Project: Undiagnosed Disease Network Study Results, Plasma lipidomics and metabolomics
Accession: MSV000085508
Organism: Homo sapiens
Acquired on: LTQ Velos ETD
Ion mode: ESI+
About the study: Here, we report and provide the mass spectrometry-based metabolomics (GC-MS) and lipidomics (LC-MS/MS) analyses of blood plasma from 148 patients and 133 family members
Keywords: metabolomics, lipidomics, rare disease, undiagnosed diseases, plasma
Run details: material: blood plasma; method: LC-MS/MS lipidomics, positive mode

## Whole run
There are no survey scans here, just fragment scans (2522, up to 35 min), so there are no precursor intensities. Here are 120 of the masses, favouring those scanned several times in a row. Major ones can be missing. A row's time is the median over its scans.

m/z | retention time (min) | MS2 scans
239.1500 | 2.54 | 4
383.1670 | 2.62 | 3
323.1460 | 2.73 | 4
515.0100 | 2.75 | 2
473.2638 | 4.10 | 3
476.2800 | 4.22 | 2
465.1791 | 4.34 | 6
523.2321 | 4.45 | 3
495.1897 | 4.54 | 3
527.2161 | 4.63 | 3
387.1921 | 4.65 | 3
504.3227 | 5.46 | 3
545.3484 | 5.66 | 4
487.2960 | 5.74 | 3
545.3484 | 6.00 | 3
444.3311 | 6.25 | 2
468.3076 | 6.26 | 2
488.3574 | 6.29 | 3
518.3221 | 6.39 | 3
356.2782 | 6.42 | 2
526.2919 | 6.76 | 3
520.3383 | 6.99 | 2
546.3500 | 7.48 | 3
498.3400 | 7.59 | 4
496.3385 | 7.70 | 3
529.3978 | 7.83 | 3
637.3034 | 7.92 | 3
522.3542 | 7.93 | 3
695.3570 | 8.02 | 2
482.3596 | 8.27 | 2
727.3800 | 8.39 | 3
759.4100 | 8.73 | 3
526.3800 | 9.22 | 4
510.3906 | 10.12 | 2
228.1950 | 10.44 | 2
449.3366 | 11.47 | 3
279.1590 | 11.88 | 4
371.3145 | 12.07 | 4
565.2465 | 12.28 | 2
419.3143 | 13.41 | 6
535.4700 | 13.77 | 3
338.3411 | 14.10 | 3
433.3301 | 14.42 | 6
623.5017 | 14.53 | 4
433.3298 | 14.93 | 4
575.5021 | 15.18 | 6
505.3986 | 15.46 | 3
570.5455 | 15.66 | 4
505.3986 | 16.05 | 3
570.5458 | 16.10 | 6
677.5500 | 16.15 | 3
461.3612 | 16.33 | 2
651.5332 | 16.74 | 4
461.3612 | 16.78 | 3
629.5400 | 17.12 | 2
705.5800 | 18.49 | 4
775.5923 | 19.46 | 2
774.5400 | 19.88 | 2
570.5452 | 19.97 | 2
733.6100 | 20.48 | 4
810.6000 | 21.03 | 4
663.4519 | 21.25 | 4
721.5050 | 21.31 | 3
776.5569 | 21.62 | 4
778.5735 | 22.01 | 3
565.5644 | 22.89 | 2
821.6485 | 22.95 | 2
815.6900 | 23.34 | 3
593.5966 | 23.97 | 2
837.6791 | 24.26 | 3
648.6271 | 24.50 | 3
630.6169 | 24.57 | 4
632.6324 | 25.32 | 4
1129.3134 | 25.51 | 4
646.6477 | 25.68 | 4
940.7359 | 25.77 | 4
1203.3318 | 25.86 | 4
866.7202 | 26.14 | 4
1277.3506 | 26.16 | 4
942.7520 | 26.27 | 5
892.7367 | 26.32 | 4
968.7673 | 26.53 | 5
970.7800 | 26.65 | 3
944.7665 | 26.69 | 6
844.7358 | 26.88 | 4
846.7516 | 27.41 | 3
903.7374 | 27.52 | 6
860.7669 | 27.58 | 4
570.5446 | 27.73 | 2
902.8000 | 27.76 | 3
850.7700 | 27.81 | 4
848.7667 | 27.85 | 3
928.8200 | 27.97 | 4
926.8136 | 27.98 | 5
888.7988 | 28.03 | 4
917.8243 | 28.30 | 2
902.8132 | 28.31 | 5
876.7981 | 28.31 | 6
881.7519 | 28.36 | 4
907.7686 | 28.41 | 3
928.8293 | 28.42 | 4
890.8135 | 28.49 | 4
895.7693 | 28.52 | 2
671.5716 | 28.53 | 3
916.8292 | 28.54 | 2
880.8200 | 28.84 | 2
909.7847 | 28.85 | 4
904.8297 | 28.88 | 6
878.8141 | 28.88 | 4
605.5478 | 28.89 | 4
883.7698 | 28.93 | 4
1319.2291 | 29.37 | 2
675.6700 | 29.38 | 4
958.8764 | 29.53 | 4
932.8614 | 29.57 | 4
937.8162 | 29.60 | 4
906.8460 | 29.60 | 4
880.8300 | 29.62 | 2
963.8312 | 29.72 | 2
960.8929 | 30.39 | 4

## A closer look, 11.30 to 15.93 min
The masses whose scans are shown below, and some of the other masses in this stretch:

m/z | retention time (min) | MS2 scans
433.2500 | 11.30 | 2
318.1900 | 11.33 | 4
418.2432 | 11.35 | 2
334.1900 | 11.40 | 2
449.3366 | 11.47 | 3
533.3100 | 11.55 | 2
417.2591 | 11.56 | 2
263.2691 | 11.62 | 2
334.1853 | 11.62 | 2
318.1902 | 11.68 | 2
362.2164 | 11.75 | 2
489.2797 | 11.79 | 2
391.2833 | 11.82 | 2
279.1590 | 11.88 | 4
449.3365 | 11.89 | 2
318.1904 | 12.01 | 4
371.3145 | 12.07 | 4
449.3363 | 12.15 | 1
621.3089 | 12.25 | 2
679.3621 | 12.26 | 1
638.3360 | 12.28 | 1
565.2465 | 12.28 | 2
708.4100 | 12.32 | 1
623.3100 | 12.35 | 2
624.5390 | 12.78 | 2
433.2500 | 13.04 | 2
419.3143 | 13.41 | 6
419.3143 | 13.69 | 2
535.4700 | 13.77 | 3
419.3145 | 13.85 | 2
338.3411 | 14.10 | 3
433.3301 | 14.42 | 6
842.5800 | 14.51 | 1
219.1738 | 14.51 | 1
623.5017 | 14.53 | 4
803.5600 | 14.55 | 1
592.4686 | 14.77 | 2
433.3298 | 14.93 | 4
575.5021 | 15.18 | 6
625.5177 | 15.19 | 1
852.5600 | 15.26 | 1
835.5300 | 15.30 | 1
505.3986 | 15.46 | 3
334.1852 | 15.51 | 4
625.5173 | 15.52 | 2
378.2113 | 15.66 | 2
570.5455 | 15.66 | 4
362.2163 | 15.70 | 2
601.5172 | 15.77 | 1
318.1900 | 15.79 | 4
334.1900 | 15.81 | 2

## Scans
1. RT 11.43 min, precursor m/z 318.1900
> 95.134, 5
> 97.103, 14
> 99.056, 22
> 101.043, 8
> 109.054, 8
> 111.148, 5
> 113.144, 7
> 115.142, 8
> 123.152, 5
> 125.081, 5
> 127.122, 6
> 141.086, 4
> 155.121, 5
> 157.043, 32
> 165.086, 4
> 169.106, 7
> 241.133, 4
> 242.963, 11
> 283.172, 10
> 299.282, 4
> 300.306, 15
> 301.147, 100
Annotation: Ion formula C15H28NO6+; adduct and structure open. A better scan would help confirm this. Much of the strong signal is not assigned to this ion.

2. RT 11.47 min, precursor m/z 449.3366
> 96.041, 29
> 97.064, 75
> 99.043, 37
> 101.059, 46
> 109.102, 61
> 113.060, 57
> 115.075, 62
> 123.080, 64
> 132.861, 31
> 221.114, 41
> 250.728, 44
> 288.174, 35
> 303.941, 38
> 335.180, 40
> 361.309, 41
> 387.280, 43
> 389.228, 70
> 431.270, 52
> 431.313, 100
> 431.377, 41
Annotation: Best ion formula, uncertain: C26H45N2O4+. A better scan would help confirm this.

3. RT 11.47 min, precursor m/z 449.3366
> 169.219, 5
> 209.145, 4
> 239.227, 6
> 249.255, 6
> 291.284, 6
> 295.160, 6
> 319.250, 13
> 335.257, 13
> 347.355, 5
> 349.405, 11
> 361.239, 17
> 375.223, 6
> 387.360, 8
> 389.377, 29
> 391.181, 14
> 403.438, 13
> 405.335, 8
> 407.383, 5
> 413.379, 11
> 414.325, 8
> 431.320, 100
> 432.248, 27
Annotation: Best ion formula, uncertain: C26H45N2O4+. A better scan would help confirm this.

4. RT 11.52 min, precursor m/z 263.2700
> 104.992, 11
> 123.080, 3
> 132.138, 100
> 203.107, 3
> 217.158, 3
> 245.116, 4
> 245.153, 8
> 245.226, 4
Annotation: Best ion formula, uncertain: C14H35N2O2+.
Fragment ions: 132.138 C7H18NO+

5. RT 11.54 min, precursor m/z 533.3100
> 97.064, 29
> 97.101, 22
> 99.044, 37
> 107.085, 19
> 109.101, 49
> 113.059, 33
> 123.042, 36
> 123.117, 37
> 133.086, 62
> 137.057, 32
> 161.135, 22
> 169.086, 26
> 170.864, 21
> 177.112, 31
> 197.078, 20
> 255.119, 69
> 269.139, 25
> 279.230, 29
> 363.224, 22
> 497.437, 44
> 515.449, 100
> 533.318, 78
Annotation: Best ion formula, uncertain: C30H45O8+. A better scan would help confirm this.
Fragment ions: 97.064 C6H9O+; 97.101 C7H13+; 99.044 C5H7O2+; 107.085 C8H11+; 109.101 C8H13+; 113.059 C6H9O2+; 123.117 C9H15+; 169.086 C9H13O3+; 269.139 C14H21O5+; 279.230 C18H31O2+

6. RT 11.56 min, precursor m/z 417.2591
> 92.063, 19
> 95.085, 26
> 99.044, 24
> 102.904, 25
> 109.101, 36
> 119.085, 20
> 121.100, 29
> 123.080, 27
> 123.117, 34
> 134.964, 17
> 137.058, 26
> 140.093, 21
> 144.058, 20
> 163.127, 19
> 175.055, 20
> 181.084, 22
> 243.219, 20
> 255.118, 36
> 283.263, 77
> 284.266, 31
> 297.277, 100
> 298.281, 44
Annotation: By mass alone: 140.093 C5H10N5+, 123.117 C9H15+, 123.080 C8H11O+, 121.100 C9H13+, 119.085 C9H11+, 109.101 C8H13+, 99.044 C5H7O2+, 95.085 C7H11+.

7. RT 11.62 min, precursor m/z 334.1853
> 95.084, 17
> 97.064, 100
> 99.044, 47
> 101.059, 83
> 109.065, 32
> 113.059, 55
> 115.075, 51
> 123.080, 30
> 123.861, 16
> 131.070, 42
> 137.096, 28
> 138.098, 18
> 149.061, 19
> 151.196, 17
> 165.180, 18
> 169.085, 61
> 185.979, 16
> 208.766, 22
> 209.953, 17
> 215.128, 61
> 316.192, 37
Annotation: C15H28NO7+; most likely C15H24O7 as [M+NH4]+. No structure assigned. A better scan would help confirm this.
Fragment ions: 95.084 C7H11+; 97.064 C6H9O+; 99.044 C5H7O2+; 101.059 C5H9O2+; 109.065 C7H9O+; 113.059 C6H9O2+; 115.075 C6H11O2+; 123.080 C8H11O+; 131.070 C6H11O3+; 137.096 C9H13O+; 169.085 C9H13O3+; 215.128 C11H19O4+

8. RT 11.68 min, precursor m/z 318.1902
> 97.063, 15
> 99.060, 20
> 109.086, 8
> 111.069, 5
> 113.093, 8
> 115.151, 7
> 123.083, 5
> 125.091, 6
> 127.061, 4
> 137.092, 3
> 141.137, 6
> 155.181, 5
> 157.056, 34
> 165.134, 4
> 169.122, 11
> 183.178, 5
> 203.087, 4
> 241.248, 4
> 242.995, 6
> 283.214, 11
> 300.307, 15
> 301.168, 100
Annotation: Best ion formula, uncertain: C15H28NO6+. A better scan would help confirm this.

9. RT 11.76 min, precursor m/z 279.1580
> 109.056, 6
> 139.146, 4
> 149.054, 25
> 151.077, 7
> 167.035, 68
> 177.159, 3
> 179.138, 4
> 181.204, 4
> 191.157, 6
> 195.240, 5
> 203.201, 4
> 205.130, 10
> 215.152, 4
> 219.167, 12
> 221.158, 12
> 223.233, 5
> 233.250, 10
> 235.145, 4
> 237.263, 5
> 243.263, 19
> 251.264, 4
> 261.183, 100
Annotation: Ion formula C16H23O4+; adduct and structure open. A better scan would help confirm this. Much of the strong signal is not assigned to this ion.

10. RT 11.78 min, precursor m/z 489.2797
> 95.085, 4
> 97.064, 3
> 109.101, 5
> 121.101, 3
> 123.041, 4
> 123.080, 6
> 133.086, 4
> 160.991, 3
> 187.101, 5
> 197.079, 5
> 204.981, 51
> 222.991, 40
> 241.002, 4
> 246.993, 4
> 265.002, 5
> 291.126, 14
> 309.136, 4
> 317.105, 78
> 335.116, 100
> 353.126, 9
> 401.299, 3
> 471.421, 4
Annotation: By mass alone: 123.080 C8H11O+, 109.101 C8H13+.

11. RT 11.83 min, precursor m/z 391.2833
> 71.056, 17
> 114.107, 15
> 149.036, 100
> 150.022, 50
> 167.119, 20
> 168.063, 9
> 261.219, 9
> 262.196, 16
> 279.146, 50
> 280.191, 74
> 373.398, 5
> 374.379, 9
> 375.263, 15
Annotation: Best ion formula, uncertain: C24H39O4+. A better scan would help confirm this. Much of the strong signal is not assigned to this ion.

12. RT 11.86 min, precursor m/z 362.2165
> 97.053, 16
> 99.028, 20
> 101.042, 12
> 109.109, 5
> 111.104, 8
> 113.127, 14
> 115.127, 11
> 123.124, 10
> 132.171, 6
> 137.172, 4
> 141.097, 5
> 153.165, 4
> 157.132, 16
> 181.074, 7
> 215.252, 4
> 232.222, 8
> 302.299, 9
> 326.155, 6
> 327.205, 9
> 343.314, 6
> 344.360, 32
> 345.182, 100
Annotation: Ion formula C17H32NO7+; adduct and structure open. A better scan would help confirm this. Much of the strong signal is not assigned to this ion.

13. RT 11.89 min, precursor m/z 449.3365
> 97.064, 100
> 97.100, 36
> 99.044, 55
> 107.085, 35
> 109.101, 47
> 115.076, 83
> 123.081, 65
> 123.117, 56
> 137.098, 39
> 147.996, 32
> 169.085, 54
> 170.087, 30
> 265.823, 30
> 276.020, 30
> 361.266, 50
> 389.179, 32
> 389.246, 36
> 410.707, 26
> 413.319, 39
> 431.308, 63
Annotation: Best ion formula, uncertain: C26H45N2O4+. A better scan would help confirm this.
Fragment ions: 97.064 C6H9O+; 97.100 C7H13+; 99.044 C5H7O2+; 107.085 C8H11+; 109.101 C8H13+; 115.076 C6H11O2+; 123.081 C8H11O+; 123.117 C9H15+; 169.085 C9H13O3+

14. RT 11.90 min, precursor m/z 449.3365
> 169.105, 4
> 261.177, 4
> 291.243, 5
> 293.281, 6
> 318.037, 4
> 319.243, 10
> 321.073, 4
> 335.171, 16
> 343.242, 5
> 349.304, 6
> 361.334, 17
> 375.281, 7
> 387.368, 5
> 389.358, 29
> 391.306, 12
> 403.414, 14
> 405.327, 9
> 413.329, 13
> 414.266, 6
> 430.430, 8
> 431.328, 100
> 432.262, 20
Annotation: Best ion formula, uncertain: C26H45N2O4+.
Fragment ions: 291.243 C18H31N2O+; 361.334 C24H43NO+•; 391.306 C24H41NO3+•; 431.328 C26H43N2O3+

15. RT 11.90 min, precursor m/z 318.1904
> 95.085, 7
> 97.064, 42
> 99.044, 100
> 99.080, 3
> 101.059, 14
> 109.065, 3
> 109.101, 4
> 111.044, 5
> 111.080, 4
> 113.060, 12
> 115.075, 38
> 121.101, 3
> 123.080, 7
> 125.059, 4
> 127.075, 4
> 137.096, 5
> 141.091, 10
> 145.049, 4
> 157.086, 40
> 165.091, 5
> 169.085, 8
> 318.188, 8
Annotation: C15H28NO6+; most likely C15H24O6 as [M+NH4]+. No structure assigned.
Chance of each structure for C15H24O6 [M+NH4]+: CC=COC1C(C2COC(C)(C)O2)OC2OC(C)(C)OC21 (0.11); other (0.89)
Fragment ions: 95.085 C7H11+; 97.064 C6H9O+; 99.044 C5H7O2+; 101.059 C5H9O2+; 109.101 C8H13+; 111.044 C6H7O2+; 111.080 C7H11O+; 113.060 C6H9O2+; 115.075 C6H11O2+; 123.080 C8H11O+; 125.059 C7H9O2+; 127.075 C7H11O2+; 137.096 C9H13O+; 141.091 C8H13O2+; 145.049 C6H9O4+; 157.086 C8H13O3+; 165.091 C10H13O2+; 169.085 C9H13O3+; 318.188 precursor

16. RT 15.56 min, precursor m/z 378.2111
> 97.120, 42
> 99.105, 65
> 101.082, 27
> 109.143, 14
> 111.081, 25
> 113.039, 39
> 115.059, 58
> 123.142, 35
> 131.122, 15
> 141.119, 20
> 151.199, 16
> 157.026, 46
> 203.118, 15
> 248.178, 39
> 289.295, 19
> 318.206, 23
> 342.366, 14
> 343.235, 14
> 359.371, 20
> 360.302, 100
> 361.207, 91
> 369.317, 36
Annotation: By mass alone: 101.082 C3H9N4+.

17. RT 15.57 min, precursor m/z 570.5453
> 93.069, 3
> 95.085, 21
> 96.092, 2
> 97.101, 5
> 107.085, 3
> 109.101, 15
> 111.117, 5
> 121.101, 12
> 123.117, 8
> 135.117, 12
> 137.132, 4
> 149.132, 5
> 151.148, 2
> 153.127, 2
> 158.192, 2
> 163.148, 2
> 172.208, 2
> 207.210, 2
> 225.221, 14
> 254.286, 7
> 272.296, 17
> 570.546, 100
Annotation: By mass alone: 163.148 C12H19+, 153.127 C10H17O+, 151.148 C11H19+, 149.132 C11H17+, 137.132 C10H17+, 135.117 C10H15+, 123.117 C9H15+, 121.101 C9H13+, 111.117 C8H15+, 109.101 C8H13+, 107.085 C8H11+, 97.101 C7H13+, 95.085 C7H11+, 93.069 C7H9+.

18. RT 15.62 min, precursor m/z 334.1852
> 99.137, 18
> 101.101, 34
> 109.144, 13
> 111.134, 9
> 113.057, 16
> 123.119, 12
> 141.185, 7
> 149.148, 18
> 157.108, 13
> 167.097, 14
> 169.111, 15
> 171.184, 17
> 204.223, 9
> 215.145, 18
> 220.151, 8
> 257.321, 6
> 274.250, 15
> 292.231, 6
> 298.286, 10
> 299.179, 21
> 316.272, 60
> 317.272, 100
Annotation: Best ion formula, uncertain: C15H28NO7+. A better scan would help confirm this. Much of the strong signal is not assigned to this ion.

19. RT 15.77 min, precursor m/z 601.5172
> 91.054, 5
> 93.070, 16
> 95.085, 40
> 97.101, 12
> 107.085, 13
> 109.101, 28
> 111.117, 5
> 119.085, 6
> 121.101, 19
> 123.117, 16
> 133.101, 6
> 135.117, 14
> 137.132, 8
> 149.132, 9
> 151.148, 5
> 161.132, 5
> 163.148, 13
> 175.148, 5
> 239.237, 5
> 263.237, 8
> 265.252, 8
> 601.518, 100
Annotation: C39H69O4+; most likely C39H70O5 as [M+H-H2O]+. No structure assigned.
Fragment ions: 91.054 C7H7+; 93.070 C7H9+; 95.085 C7H11+; 97.101 C7H13+; 107.085 C8H11+; 109.101 C8H13+; 111.117 C8H15+; 119.085 C9H11+; 121.101 C9H13+; 123.117 C9H15+; 133.101 C10H13+; 135.117 C10H15+; 137.132 C10H17+; 149.132 C11H17+; 151.148 C11H19+; 161.132 C12H17+; 163.148 C12H19+; 175.148 C13H19+; 239.237 C16H31O+; 263.237 C18H31O+; 265.252 C18H33O+; 601.518 precursor

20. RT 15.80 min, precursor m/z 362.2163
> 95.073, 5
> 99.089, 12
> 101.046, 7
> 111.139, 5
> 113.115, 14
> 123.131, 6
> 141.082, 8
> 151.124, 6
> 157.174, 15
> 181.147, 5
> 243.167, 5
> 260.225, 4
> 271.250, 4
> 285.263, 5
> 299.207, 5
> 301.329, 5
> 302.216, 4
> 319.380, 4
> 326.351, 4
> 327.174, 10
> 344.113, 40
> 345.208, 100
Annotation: Ion formula C17H32NO7+; adduct and structure open. A better scan would help confirm this. Much of the strong signal is not assigned to this ion.

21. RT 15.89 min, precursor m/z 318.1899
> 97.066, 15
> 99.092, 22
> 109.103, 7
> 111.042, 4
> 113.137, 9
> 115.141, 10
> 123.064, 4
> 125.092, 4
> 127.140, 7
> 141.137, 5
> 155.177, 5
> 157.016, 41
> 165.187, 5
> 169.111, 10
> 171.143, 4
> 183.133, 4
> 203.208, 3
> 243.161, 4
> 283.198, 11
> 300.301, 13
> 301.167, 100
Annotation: Ion formula C15H28NO6+; adduct and structure open. A better scan would help confirm this.

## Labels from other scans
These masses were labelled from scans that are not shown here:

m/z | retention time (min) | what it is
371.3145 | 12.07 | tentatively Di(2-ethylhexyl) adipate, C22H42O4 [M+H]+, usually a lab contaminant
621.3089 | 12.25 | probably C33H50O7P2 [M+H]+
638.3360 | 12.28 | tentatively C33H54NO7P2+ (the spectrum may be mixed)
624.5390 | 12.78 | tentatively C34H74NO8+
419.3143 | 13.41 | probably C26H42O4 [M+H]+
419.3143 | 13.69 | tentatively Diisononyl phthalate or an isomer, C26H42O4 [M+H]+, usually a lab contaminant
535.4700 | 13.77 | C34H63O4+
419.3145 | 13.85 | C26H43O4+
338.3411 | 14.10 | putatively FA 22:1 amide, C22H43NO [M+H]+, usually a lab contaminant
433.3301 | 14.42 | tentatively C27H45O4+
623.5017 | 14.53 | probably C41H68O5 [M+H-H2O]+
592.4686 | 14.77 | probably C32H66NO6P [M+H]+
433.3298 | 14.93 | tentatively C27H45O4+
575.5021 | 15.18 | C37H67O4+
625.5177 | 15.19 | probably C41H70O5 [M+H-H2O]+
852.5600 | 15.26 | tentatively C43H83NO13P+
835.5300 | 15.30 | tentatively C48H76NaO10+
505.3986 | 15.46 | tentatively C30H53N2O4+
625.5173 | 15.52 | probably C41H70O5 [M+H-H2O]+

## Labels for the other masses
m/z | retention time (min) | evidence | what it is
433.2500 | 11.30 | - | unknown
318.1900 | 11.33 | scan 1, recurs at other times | probably C15H28NO6+ (the spectrum may be mixed) (perhaps background, or a peak's tail)
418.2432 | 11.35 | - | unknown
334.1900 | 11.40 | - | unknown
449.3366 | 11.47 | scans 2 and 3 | tentatively C26H45N2O4+
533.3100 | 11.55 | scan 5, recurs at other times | tentatively C30H45O8+ (perhaps background, or a peak's tail)
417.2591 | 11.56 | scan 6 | unknown
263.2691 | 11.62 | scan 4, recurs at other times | tentatively C14H35N2O2+ (perhaps background, or a peak's tail)
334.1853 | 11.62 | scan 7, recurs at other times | probably C15H24O7 [M+NH4]+ (perhaps background, or a peak's tail)
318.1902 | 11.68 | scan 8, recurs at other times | tentatively C15H28NO6+ (perhaps background, or a peak's tail)
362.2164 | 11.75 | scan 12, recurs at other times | probably C17H32NO7+ (the spectrum may be mixed) (perhaps background, or a peak's tail)
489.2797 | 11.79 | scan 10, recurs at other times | unknown (perhaps background, or a peak's tail)
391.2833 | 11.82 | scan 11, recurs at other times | tentatively C24H39O4+ (the spectrum may be mixed) (perhaps background, or a peak's tail)
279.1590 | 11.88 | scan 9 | probably C16H23O4+ (the spectrum may be mixed)
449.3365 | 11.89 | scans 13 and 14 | tentatively C26H45N2O4+
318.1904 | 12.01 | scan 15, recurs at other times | probably C15H24O6 [M+NH4]+ (perhaps background, or a peak's tail)
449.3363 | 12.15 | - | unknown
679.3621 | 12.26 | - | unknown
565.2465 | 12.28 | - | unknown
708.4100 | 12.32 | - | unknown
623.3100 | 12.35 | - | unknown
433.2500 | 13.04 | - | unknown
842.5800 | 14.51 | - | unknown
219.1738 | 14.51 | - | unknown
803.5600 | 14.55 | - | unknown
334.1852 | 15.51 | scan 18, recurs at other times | tentatively C15H28NO7+ (the spectrum may be mixed) (perhaps background, or a peak's tail)
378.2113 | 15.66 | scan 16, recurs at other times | unknown (perhaps background, or a peak's tail)
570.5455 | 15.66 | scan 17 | unknown
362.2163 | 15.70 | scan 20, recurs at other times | probably C17H32NO7+ (the spectrum may be mixed) (perhaps background, or a peak's tail)
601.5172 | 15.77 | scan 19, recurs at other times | probably C39H70O5 [M+H-H2O]+ (perhaps background, or a peak's tail)
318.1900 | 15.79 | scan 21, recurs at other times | probably C15H28NO6+ (perhaps background, or a peak's tail)
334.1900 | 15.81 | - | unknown